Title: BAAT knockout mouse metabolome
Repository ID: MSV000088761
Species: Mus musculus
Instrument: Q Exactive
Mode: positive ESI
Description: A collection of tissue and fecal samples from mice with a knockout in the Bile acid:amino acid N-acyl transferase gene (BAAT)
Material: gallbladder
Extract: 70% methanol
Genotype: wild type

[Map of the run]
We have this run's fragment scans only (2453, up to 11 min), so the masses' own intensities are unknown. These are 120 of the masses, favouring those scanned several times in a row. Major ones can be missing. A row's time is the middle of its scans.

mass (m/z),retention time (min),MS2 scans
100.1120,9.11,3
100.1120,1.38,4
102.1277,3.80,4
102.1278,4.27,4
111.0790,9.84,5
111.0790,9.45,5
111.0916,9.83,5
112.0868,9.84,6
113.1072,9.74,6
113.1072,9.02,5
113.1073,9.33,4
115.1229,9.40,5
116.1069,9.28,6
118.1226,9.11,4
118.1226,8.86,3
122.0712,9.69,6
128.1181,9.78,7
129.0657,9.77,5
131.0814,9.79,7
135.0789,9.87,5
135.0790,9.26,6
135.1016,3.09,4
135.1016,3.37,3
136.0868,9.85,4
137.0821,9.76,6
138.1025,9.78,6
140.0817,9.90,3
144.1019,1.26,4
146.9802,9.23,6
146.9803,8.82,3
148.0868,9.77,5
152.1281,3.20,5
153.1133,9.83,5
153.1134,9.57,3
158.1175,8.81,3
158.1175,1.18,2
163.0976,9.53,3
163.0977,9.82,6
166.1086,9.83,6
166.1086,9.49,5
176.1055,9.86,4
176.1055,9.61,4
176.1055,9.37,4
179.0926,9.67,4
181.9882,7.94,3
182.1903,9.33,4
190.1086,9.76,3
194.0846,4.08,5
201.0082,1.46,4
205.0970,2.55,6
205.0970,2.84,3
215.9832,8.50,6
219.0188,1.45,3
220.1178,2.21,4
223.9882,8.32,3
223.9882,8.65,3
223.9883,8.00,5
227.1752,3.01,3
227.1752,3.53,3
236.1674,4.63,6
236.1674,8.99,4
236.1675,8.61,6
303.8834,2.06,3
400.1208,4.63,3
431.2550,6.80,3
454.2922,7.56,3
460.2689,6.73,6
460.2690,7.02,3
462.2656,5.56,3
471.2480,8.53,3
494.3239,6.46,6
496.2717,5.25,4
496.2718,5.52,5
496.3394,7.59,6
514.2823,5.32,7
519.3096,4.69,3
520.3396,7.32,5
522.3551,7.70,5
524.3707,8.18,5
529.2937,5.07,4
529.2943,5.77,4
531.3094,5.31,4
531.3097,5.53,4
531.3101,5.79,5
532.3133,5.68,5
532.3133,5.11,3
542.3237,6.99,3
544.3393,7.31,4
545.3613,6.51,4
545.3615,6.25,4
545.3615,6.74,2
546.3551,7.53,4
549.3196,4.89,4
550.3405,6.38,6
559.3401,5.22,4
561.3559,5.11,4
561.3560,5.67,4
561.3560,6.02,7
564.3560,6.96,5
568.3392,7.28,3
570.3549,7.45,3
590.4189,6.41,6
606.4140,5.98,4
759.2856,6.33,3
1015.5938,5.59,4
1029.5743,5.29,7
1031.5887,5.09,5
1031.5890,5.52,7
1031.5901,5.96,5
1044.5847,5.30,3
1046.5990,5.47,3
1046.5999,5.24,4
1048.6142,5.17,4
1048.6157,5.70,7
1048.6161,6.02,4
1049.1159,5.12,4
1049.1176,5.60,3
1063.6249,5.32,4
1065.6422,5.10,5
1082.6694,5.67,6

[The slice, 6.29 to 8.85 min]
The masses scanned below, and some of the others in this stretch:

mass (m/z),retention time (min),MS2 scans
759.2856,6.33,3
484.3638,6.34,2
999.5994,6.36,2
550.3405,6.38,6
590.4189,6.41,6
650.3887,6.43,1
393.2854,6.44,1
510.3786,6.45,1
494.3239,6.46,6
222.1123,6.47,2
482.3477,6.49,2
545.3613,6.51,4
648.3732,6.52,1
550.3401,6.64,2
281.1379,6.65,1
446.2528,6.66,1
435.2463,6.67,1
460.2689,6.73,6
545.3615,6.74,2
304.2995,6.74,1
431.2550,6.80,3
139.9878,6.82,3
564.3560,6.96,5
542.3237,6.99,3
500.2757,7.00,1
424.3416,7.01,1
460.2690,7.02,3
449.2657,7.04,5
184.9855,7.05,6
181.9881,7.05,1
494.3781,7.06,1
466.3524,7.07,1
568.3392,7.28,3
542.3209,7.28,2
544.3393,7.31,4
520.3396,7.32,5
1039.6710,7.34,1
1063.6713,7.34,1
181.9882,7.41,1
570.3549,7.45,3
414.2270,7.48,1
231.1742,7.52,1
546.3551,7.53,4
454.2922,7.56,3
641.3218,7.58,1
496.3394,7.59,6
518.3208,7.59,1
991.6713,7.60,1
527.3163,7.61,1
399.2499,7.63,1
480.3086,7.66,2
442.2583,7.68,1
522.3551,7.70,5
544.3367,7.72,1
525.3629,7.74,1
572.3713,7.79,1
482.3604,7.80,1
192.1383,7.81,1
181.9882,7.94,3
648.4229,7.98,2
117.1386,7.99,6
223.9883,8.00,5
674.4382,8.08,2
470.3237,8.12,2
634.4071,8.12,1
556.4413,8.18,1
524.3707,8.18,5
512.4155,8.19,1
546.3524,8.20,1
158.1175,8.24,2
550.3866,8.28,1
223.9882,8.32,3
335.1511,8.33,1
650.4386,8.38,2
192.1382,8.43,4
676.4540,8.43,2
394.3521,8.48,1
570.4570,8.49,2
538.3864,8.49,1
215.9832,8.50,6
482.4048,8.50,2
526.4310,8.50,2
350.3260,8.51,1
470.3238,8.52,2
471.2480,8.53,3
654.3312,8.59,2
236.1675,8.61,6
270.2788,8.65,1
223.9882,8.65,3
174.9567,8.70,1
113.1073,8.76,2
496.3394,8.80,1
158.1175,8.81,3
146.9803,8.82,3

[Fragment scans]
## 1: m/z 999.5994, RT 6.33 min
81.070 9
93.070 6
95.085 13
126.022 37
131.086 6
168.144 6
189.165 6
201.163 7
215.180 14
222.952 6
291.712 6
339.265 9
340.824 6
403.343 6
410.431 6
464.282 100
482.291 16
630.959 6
The ion is C52H91N2O12S2+. Likely class: Steroids and steroid derivatives.
Peak assignments:
- 81.070 C6H9+
- 93.070 C7H9+
- 95.085 C7H11+
- 126.022 C2H8NO3S+
- 131.086 C10H11+
- 201.163 C15H21+
- 215.180 C16H23+
- 464.282 C26H42NO4S+

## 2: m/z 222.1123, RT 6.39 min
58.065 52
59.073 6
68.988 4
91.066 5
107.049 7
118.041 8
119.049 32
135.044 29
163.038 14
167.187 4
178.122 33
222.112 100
The ion is C12H16NO3+.
Peak assignments:
- 58.065 C3H8N+
- 107.049 C7H7O+
- 118.041 C8H6O+•
- 119.049 C8H7O+
- 135.044 C8H7O2+ (C4H9NO lost)
- 163.038 C9H7O3+ (C3H9N lost)
- 178.122 C11H16NO+ (CO2 lost)
- 222.112 precursor

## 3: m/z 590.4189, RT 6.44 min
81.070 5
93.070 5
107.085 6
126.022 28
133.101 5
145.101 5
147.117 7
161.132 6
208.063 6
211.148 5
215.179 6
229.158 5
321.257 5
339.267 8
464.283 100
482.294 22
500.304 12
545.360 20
Mass differences fit C2H7N to 545.360. Fragments with one fitting formula: 161.132 C12H17+, 147.117 C11H15+, 133.101 C10H13+, 107.085 C8H11+, 93.070 C7H9+.

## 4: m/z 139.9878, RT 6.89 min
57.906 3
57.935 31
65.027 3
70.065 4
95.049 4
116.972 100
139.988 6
Reads as inorganic or metal-containing ion. This scan alone may not settle the call.

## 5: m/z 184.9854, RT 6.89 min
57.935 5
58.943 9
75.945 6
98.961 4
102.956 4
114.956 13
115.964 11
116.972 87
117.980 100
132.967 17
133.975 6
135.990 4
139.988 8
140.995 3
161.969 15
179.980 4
Reads as inorganic or metal-containing ion.

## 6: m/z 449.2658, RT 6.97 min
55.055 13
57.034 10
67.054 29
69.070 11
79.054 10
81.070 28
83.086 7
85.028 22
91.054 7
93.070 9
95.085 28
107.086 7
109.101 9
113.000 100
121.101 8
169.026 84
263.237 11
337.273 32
Tentatively CCCCCC=CCC=CCCCCCCCC(=O)OCC(O)COP(=O)(O)OC or a related isomer (C22H41O7P, [M+H]+).
Peak assignments:
- 55.055 C4H7+
- 57.034 C3H5O+
- 67.054 C5H7+
- 69.070 C5H9+
- 79.054 C6H7+
- 81.070 C6H9+
- 83.086 C6H11+
- 85.028 C4H5O2+
- 91.054 C7H7+
- 93.070 C7H9+
- 95.085 C7H11+
- 107.086 C8H11+
- 109.101 C8H13+
- 113.000 CH6O4P+
- 121.101 C9H13+
- 169.026 C4H10O5P+
- 263.237 C18H31O+
- 337.273 C21H37O3+

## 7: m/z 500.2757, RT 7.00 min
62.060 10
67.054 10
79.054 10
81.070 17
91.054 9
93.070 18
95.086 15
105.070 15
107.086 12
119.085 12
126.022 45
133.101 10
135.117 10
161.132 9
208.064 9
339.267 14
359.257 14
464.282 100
Ion formula probably C23H44NNaO7P+. Another ion of the same compound would help confirm this.
Peak assignments:
- 62.060 C2H8NO+
- 67.054 C5H7+
- 79.054 C6H7+
- 81.070 C6H9+
- 91.054 C7H7+
- 93.070 C7H9+
- 95.086 C7H11+
- 105.070 C8H9+
- 107.086 C8H11+
- 119.085 C9H11+
- 133.101 C10H13+
- 135.117 C10H15+
- 161.132 C12H17+

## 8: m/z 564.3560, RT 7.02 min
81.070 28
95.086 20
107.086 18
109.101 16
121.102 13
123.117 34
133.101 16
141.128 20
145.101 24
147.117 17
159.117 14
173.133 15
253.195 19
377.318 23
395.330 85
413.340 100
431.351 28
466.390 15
C28H54NO8S+; most likely C28H50O8S as [M+NH4]+. No structure assigned.
Peak assignments:
- 81.070 C6H9+
- 95.086 C7H11+
- 107.086 C8H11+
- 109.101 C8H13+
- 121.102 C9H13+
- 123.117 C9H15+
- 133.101 C10H13+
- 141.128 C9H17O+
- 145.101 C11H13+
- 147.117 C11H15+
- 159.117 C12H15+
- 173.133 C13H17+
- 253.195 C19H25+
- 466.390 C28H52NO4+ (H2O4S lost)
Ranked candidates for C28H50O8S [M+NH4]+:
- 13% CC(CCC(C)(O)C(C)(C)OS(=O)(=O)O)C1CCC2C3C(O)CC4CC(O)CCC4(C)C3CC(O)C12C (in silico)
- 87% something else

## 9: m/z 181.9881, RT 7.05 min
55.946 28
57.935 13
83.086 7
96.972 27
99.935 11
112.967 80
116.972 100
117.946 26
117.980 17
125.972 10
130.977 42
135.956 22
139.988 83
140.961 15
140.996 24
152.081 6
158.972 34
Reads as inorganic or metal-containing ion.

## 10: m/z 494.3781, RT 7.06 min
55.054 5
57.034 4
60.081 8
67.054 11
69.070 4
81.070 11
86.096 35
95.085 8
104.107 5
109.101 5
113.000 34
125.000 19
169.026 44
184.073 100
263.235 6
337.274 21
Fragments with one fitting formula: 95.085 C7H11+, 86.096 C5H12N+, 81.070 C6H9+, 67.054 C5H7+, 60.081 C3H10N+, 55.054 C4H7+.

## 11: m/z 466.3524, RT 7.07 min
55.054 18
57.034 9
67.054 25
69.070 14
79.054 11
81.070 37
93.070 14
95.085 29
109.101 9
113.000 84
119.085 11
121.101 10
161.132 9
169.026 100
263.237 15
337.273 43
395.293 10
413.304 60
C27H48NO5+; most likely C27H44O5 as [M+NH4]+. No structure assigned. Likely class: Steroids and steroid derivatives.
Peak assignments:
- 55.054 C4H7+
- 57.034 C3H5O+
- 67.054 C5H7+
- 69.070 C5H9+
- 79.054 C6H7+
- 81.070 C6H9+
- 93.070 C7H9+
- 95.085 C7H11+
- 109.101 C8H13+
- 119.085 C9H11+
- 121.101 C9H13+
- 161.132 C12H17+
- 263.237 C18H31O+
- 337.273 C21H37O3+
- 395.293 C27H39O2+
- 413.304 C27H41O3+ (2 H2O + NH3 lost)

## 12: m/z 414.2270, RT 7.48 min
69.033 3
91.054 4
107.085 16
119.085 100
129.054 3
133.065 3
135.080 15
The ion is C24H32NO5+.
Peak assignments:
- 107.085 C8H11+
- 119.085 C9H11+
- 135.080 C9H11O+

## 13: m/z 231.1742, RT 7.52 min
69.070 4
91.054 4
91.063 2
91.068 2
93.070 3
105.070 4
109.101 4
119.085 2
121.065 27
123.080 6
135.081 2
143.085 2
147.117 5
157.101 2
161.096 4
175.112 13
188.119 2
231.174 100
The ion is C16H23O+.
Peak assignments:
- 69.070 C5H9+
- 91.054 C7H7+
- 93.070 C7H9+
- 105.070 C8H9+
- 109.101 C8H13+
- 119.085 C9H11+
- 121.065 C8H9O+
- 123.080 C8H11O+
- 135.081 C9H11O+ (C7H12 lost)
- 143.085 C11H11+ (C5H12O lost)
- 147.117 C11H15+ (C5H8O lost)
- 157.101 C12H13+ (C4H10O lost)
- 161.096 C11H13O+ (C5H10 lost)
- 175.112 C12H15O+ (C4H8 lost)
- 231.174 precursor

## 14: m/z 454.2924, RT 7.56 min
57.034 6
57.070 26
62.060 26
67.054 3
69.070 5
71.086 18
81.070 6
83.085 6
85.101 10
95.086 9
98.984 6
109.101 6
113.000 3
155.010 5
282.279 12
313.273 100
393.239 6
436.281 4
Lipid: LPE 16:0 (C21H44NO7P, [M+H]+).
Peak assignments:
- 57.034 C3H5O+
- 57.070 C4H9+
- 62.060 C2H8NO+
- 69.070 C5H9+
- 71.086 C5H11+
- 81.070 C6H9+
- 83.085 C6H11+
- 85.101 C6H13+
- 95.086 C7H11+
- 98.984 H4O4P+
- 109.101 C8H13+
- 155.010 C3H8O5P+
- 282.279 C18H36NO+
- 313.273 C19H37O3+
- 393.239 C19H38O6P+ (C2H7NO lost)
- 436.281 C21H43NO6P+ (H2O lost)

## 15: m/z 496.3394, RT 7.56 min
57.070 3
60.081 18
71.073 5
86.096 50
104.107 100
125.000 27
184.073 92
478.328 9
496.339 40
[M+H]+ of LPC 16:0, C24H50NO7P (rule-based lipid annotation).
Peak assignments:
- 60.081 C3H10N+
- 86.096 C5H12N+
- 104.107 C5H14NO+
- 125.000 C2H6O4P+
- 184.073 C5H15NO4P+
- 478.328 C24H49NO6P+ (H2O lost)
- 496.339 precursor

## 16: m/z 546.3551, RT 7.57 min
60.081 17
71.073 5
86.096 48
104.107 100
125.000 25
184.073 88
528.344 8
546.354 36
Fragments are those of a lysophosphatidylcholine. Mass fits LPC 20:3, C28H52NO7P, as [M+H]+.
Peak assignments:
- 60.081 C3H10N+
- 86.096 C5H12N+
- 104.107 C5H14NO+
- 125.000 C2H6O4P+
- 184.073 C5H15NO4P+
- 528.344 C28H51NO6P+ (H2O lost)
- 546.354 precursor

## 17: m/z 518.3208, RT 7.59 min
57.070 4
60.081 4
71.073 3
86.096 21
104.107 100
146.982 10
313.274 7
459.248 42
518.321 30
Comes out with scan 15, and together they fit one molecule, C24H50NO7P, as [M+H]+ there and [M+Na]+ here. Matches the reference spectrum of LPC 16:0: C24H50NO7P, ion [M+Na]+.
Peak assignments:
- 57.070 C4H9+
- 60.081 C3H10N+
- 86.096 C5H12N+
- 104.107 C5H14NO+
- 146.982 C2H5NaO4P+
- 313.274 C19H37O3+
- 459.248 C21H41NaO7P+ (C3H9N lost)
- 518.321 precursor

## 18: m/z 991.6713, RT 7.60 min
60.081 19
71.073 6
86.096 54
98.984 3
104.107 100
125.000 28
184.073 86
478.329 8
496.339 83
Appears at about the same time as scan 15, and together they fit one molecule, C24H50NO7P, as [M+H]+ there and [2M+H]+ here. That would make the ion C48H101N2O14P2+.
Peak assignments:
- 60.081 C3H10N+
- 86.096 C5H12N+
- 104.107 C5H14NO+
- 125.000 C2H6O4P+
- 184.073 C5H15NO4P+
- 478.329 C24H49NO6P+
- 496.339 C24H51NO7P+

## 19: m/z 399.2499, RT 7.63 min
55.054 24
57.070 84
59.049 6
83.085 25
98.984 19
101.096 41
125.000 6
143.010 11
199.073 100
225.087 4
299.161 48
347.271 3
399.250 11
Best structure, with high confidence: Tri(butoxyethyl)phosphate, CCCCOCCOP(=O)(OCCOCCCC)OCCOCCCC (C18H39O7P, [M+H]+). Likely class: Organic phosphoric acids and derivatives.
Peak assignments:
- 55.054 C4H7+
- 57.070 C4H9+
- 59.049 C3H7O+
- 83.085 C6H11+
- 98.984 H4O4P+
- 101.096 C6H13O+
- 125.000 C2H6O4P+
- 143.010 C2H8O5P+
- 199.073 C6H16O5P+
- 299.161 C12H28O6P+
- 399.250 precursor
Ranked candidates for C18H39O7P [M+H]+:
- 97% Tri(butoxyethyl)phosphate, CCCCOCCOP(=O)(OCCOCCCC)OCCOCCCC
- 3% something else

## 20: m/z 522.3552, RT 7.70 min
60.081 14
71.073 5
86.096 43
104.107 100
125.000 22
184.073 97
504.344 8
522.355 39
[M+H]+ of LPC 18:1, C26H52NO7P (rule-based lipid annotation).
Peak assignments:
- 60.081 C3H10N+
- 86.096 C5H12N+
- 104.107 C5H14NO+
- 125.000 C2H6O4P+
- 184.073 C5H15NO4P+
- 504.344 C26H51NO6P+ (H2O lost)
- 522.355 precursor

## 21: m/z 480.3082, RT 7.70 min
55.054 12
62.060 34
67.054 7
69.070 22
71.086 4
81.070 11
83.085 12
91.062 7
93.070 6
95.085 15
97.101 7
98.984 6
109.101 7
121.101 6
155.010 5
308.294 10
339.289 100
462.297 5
LPE 18:1, C23H46NO7P, [M+H]+; lysophosphatidylethanolamine by its class-specific fragments.
Peak assignments:
- 55.054 C4H7+
- 62.060 C2H8NO+
- 67.054 C5H7+
- 69.070 C5H9+
- 71.086 C5H11+
- 81.070 C6H9+
- 83.085 C6H11+
- 93.070 C7H9+
- 95.085 C7H11+
- 97.101 C7H13+
- 98.984 H4O4P+
- 109.101 C8H13+
- 121.101 C9H13+
- 155.010 C3H8O5P+
- 308.294 C20H38NO+
- 339.289 C21H39O3+
- 462.297 C23H45NO6P+ (H2O lost)

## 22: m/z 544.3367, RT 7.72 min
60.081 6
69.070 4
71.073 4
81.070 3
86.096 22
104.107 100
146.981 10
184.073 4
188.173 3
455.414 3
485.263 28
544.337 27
Appears at about the same time as scan 20, and together they fit one molecule, C26H52NO7P, as [M+H]+ there and [M+Na]+ here. [M+Na]+ of C26H52NO7P. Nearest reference: LPC 18:1; the fit is partial.
Peak assignments:
- 81.070 C6H9+
- 86.096 C5H12N+
- 104.107 C5H14NO+
- 146.981 C2H5NaO4P+
- 485.263 C23H43NaO7P+ (C3H9N lost)
- 544.337 precursor

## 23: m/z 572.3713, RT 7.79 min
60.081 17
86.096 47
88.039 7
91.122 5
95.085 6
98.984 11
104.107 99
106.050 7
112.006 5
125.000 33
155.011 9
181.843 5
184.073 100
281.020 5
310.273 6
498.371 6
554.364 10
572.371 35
Fragments are those of a lysophosphatidylcholine. Mass fits LPC 22:4, C30H54NO7P, as [M+H]+.
Peak assignments:
- 60.081 C3H10N+
- 86.096 C5H12N+
- 88.039 C3H6NO2+
- 95.085 C7H11+
- 98.984 H4O4P+
- 104.107 C5H14NO+
- 106.050 C3H8NO3+
- 125.000 C2H6O4P+
- 155.011 C3H8O5P+
- 184.073 C5H15NO4P+
- 310.273 C19H36NO2+
- 498.371 C28H53NO4P+ (C2H2O3 lost)
- 572.371 precursor

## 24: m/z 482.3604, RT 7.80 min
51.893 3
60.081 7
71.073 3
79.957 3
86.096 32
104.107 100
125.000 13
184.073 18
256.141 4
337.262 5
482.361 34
Lipid LPC O-16:0 (C24H52NO6P, [M+H]+), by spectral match. (ether lysophosphatidylcholine).
Peak assignments:
- 60.081 C3H10N+
- 86.096 C5H12N+
- 104.107 C5H14NO+
- 125.000 C2H6O4P+
- 184.073 C5H15NO4P+
- 482.361 precursor

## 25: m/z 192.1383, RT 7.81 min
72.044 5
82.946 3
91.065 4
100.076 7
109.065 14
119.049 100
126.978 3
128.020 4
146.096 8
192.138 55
The ion is C12H18NO+. Likely class: Benzene and substituted derivatives.
Peak assignments:
- 72.044 C3H6NO+
- 100.076 C5H10NO+ (C7H8 lost)
- 109.065 C7H9O+ (C5H9N lost)
- 119.049 C8H7O+ (C4H11N lost)
- 146.096 C10H12N+ (C2H6O lost)
- 192.138 precursor

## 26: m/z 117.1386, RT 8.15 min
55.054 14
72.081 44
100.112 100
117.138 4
C6H17N2+; most likely C6H16N2 as [M+H]+. No structure assigned.
Peak assignments:
- 55.054 C4H7+
- 72.081 C4H10N+ (C2H7N lost)
- 100.112 C6H14N+ (NH3 lost)
- 117.138 precursor

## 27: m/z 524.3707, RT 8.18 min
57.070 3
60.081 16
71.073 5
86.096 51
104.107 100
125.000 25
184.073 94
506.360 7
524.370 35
Lipid: LPC 18:0 (C26H54NO7P, [M+H]+).
Peak assignments:
- 60.081 C3H10N+
- 86.096 C5H12N+
- 104.107 C5H14NO+
- 125.000 C2H6O4P+
- 184.073 C5H15NO4P+
- 506.360 C26H53NO6P+ (H2O lost)
- 524.370 precursor

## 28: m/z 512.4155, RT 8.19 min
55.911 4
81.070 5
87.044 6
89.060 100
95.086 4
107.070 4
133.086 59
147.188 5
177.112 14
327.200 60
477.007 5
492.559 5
C26H58NO8+; most likely C26H54O8 as [M+NH4]+. No structure assigned. Likely class: Organooxygen compounds.
Peak assignments:
- 81.070 C6H9+
- 87.044 C4H7O2+
- 89.060 C4H9O2+
- 95.086 C7H11+
- 107.070 C4H11O3+
- 133.086 C6H13O3+
- 177.112 C8H17O4+
- 327.200 C14H31O8+

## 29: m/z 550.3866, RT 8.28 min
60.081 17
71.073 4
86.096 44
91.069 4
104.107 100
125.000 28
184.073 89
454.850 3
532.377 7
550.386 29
[M+H]+ of LPC 20:1, C28H56NO7P (rule-based lipid annotation). The chain is known only by its carbons and double bonds.
Peak assignments:
- 60.081 C3H10N+
- 86.096 C5H12N+
- 104.107 C5H14NO+
- 125.000 C2H6O4P+
- 184.073 C5H15NO4P+
- 532.377 C28H55NO6P+ (H2O lost)
- 550.386 precursor

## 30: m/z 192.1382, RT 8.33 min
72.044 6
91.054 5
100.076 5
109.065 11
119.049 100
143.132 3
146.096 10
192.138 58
Neutral formula C12H17NO ([M+H]+); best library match DEET, SMILES CCN(CC)C(=O)c1cccc(C)c1.
Peak assignments:
- 72.044 C3H6NO+
- 91.054 C7H7+
- 100.076 C5H10NO+ (C7H8 lost)
- 109.065 C7H9O+ (C5H9N lost)
- 119.049 C8H7O+ (C4H11N lost)
- 192.138 precursor

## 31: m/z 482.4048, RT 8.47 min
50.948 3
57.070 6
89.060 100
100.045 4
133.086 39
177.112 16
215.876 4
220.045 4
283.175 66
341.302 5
C25H56NO7+; most likely C25H52O7 as [M+NH4]+. No structure assigned. Likely class: Organooxygen compounds.
Peak assignments:
- 57.070 C4H9+
- 283.175 C12H27O7+
Ranked candidates for C25H52O7 [M+NH4]+:
- 28% CCCCCCCCCCCCCOCCOCCOCCOCCOCCOCCO
- 6% CCCCCCCCCCCC(C)OCCOCCOCCOCCOCCOCCO (in silico)
- 66% something else

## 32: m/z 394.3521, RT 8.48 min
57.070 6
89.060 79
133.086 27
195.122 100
C21H48NO5+; most likely C21H44O5 as [M+NH4]+. No structure assigned. Likely class: Organooxygen compounds.
Peak assignments:
- 57.070 C4H9+
- 195.122 C8H19O5+
Ranked candidates for C21H44O5 [M+NH4]+:
- 13% 2-[2-[2-(2-tridecoxyethoxy)ethoxy]ethoxy]ethanol, CCCCCCCCCCCCCOCCOCCOCCOCCO
- 6% 2-[2-[2-(2-tridecan-7-yloxyethoxy)ethoxy]ethoxy]ethanol, CCCCCCC(CCCCCC)OCCOCCOCCOCCO
- 4% CCCCCCCCCCCC(C)OCCOCCOCCOCCO (in silico)
- 77% something else

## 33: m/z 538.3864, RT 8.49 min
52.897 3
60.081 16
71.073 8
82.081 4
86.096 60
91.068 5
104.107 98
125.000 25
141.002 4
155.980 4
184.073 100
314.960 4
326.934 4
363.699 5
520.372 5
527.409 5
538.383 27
Fragments are those of a lysophosphatidylcholine. Mass fits LPC 19:0, C27H56NO7P, as [M+H]+.
Peak assignments:
- 60.081 C3H10N+
- 86.096 C5H12N+
- 104.107 C5H14NO+
- 125.000 C2H6O4P+
- 184.073 C5H15NO4P+
- 538.383 precursor

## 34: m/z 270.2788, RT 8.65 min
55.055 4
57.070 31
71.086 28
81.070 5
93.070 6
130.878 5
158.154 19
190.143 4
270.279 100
C17H36NO+; most likely C17H35NO as [M+H]+. No structure assigned.
Peak assignments:
- 55.055 C4H7+
- 57.070 C4H9+
- 71.086 C5H11+
- 81.070 C6H9+
- 93.070 C7H9+
- 158.154 C9H20NO+
- 270.279 precursor
Ranked candidates for C17H35NO [M+H]+:
- 28% N,N-bis(2-ethylhexyl)formamide, CCCCC(CC)CN(C=O)CC(CC)CCCC
- 6% N,N-dioctylformamide, CCCCCCCCN(C=O)CCCCCCCC
- 4% N-octylnonanamide, CCCCCCCCNC(=O)CCCCCCCC
- 62% something else

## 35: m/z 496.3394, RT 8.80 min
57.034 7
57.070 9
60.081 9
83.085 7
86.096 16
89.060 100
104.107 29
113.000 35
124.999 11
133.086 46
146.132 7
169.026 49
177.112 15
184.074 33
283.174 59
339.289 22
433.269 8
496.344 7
LPC 16:0, C24H50NO7P, [M+H]+; lysophosphatidylcholine by its class-specific fragments. Branching and the place of the chain on the backbone are not determined.
Peak assignments:
- 57.034 C3H5O+
- 57.070 C4H9+
- 60.081 C3H10N+
- 83.085 C6H11+
- 86.096 C5H12N+
- 104.107 C5H14NO+
- 113.000 CH6O4P+
- 124.999 C2H6O4P+
- 169.026 C4H10O5P+
- 184.074 C5H15NO4P+
- 339.289 C21H39O3+
- 496.344 precursor

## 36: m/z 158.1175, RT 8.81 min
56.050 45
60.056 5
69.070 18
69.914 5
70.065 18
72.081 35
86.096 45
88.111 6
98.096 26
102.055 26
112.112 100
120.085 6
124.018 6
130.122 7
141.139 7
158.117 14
C8H16NO2+; most likely C8H15NO2 as [M+H]+. No structure assigned.
Peak assignments:
- 56.050 C3H6N+
- 69.070 C5H9+ (C3H7NO2 lost)
- 70.065 C4H8N+ (C4H8O2 lost)
- 72.081 C4H10N+ (C4H6O2 lost)
- 86.096 C5H12N+ (C3H4O2 lost)
- 88.111 C5H14N+ (C3H2O2 lost)
- 98.096 C6H12N+ (C2H4O2 lost)
- 102.055 C4H8NO2+ (C4H8 lost)
- 112.112 C7H14N+ (CH2O2 lost)
- 130.122 C7H16NO+ (CO lost)
- 158.117 precursor
Ranked candidates for C8H15NO2 [M+H]+:
- 12% 2-(ethenylamino)-4-methylpentanoic acid, C=CNC(CC(C)C)C(=O)O
- 4% 2-methyl-4-(2-methylpropyl)-1,3-oxazolidin-5-one, CC(C)CC1NC(C)OC1=O
- 84% something else

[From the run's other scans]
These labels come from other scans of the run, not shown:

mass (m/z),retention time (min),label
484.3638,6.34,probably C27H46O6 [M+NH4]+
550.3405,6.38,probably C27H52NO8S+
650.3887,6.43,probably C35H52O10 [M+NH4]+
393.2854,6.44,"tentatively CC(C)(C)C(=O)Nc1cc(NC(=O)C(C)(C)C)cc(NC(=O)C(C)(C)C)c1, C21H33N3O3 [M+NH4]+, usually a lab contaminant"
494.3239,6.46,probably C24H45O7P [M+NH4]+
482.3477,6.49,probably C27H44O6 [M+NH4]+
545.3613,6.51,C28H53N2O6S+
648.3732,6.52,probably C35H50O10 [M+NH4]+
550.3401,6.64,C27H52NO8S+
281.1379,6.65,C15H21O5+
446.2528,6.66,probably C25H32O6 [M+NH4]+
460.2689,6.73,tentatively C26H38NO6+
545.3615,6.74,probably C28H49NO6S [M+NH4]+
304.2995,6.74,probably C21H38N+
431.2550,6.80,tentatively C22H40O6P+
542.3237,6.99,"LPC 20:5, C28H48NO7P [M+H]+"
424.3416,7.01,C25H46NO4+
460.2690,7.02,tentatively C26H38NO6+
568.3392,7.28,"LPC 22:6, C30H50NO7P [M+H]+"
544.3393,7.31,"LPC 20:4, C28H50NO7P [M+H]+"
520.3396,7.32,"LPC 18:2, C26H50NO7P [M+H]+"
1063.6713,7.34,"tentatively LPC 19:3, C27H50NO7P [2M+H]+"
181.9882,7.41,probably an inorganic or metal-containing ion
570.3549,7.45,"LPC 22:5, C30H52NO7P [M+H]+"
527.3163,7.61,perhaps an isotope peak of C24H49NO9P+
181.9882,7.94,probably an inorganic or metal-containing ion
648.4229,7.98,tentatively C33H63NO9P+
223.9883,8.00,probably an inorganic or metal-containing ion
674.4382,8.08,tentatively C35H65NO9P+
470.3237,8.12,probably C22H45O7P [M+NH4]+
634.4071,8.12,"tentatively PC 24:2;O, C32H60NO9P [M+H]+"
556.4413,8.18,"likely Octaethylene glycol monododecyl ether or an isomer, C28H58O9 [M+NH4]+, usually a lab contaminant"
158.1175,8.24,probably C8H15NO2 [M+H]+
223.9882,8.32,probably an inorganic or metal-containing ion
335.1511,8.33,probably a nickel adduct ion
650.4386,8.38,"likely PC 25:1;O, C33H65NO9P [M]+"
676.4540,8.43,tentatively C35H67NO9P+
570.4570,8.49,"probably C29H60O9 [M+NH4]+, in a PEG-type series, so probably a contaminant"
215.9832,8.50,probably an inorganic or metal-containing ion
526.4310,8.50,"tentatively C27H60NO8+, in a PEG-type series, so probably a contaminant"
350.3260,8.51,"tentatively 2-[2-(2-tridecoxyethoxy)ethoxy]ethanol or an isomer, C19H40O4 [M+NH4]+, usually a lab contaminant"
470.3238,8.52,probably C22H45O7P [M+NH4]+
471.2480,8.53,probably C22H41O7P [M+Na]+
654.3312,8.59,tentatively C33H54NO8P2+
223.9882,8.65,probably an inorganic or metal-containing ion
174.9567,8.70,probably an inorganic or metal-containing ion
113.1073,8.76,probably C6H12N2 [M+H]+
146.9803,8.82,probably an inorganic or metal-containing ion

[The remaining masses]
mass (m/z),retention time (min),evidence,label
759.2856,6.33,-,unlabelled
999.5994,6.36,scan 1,C52H91N2O12S2+
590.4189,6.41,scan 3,unlabelled
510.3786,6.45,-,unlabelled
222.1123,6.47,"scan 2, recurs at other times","C12H16NO3+ (perhaps background, or a peak's tail)"
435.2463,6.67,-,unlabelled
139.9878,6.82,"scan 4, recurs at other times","probably an inorganic or metal-containing ion (perhaps background, or a peak's tail)"
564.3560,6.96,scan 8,probably C28H50O8S [M+NH4]+
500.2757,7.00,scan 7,tentatively C23H44NNaO7P+
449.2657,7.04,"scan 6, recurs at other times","tentatively CCCCCC=CCC=CCCCCCCCC(=O)OCC(O)COP(=O)(O)OC or an isomer, C22H41O7P [M+H]+ (perhaps background, or a peak's tail)"
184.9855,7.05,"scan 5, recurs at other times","probably an inorganic or metal-containing ion (perhaps background, or a peak's tail)"
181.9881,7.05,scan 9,probably an inorganic or metal-containing ion
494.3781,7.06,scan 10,unlabelled
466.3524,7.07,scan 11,probably C27H44O5 [M+NH4]+
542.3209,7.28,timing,probably [M+Na]+ of the molecule that gives 520.3396 (LPC 18:2)
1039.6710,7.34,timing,probably [2M+H]+ of the molecule that gives 520.3396 (LPC 18:2)
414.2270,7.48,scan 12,C24H32NO5+
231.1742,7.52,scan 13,C16H23O+
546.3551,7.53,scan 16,"LPC 20:3, C28H52NO7P [M+H]+"
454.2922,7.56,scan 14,"LPE 16:0, C21H44NO7P [M+H]+"
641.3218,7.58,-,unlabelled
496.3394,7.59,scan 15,"LPC 16:0, C24H50NO7P [M+H]+"
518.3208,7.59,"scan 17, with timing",probably [M+Na]+ of the molecule that gives 496.3394 (LPC 16:0)
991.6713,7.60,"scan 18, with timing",probably [2M+H]+ of the molecule that gives 496.3394 (LPC 16:0)
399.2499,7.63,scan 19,"Tri(butoxyethyl)phosphate, C18H39O7P [M+H]+, usually a lab contaminant"
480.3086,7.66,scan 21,"LPE 18:1, C23H46NO7P [M+H]+"
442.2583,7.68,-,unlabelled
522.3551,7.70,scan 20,"LPC 18:1, C26H52NO7P [M+H]+"
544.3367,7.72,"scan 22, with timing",probably [M+Na]+ of the molecule that gives 522.3551 (LPC 18:1)
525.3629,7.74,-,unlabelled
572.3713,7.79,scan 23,"LPC 22:4, C30H54NO7P [M+H]+"
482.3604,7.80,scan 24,"putatively LPC O-16:0, C24H52NO6P [M+H]+"
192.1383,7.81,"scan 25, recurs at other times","C12H18NO+ (perhaps background, or a peak's tail)"
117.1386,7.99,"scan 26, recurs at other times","probably C6H16N2 [M+H]+ (perhaps background, or a peak's tail)"
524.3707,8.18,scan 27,"LPC 18:0, C26H54NO7P [M+H]+"
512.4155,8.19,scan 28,"probably C26H54O8 [M+NH4]+, in a PEG-type series, so probably a contaminant"
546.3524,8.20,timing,probably [M+Na]+ of the molecule that gives 524.3707 (LPC 18:0)
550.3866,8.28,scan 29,"LPC 20:1, C28H56NO7P [M+H]+"
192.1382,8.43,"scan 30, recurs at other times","putatively DEET, C12H17NO [M+H]+ (perhaps background, or a peak's tail)"
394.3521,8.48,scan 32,"probably C21H44O5 [M+NH4]+, in a PEG-type series, so probably a contaminant"
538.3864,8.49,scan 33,"LPC 19:0, C27H56NO7P [M+H]+"
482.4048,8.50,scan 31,"probably C25H52O7 [M+NH4]+, in a PEG-type series, so probably a contaminant"
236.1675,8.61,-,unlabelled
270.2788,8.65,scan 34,probably C17H35NO [M+H]+
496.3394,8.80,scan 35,"LPC 16:0, C24H50NO7P [M+H]+"
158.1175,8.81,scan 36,probably C8H15NO2 [M+H]+

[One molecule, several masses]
- At 7.32 min, 3 masses probably come from one molecule, LPC 18:2 (C26H50NO7P): 520.3396 [M+H]+, 542.3209 [M+Na]+ and 1039.6710 [2M+H]+.
- At 7.59 min, 3 masses probably come from one molecule, LPC 16:0 (C24H50NO7P): 496.3394 [M+H]+, 518.3208 [M+Na]+ and 991.6713 [2M+H]+.
- At 7.70 min, 2 masses probably come from one molecule, LPC 18:1 (C26H52NO7P): 522.3551 [M+H]+ and 544.3367 [M+Na]+.
- At 8.18 min, 2 masses probably come from one molecule, LPC 18:0 (C26H54NO7P): 524.3707 [M+H]+ and 546.3524 [M+Na]+.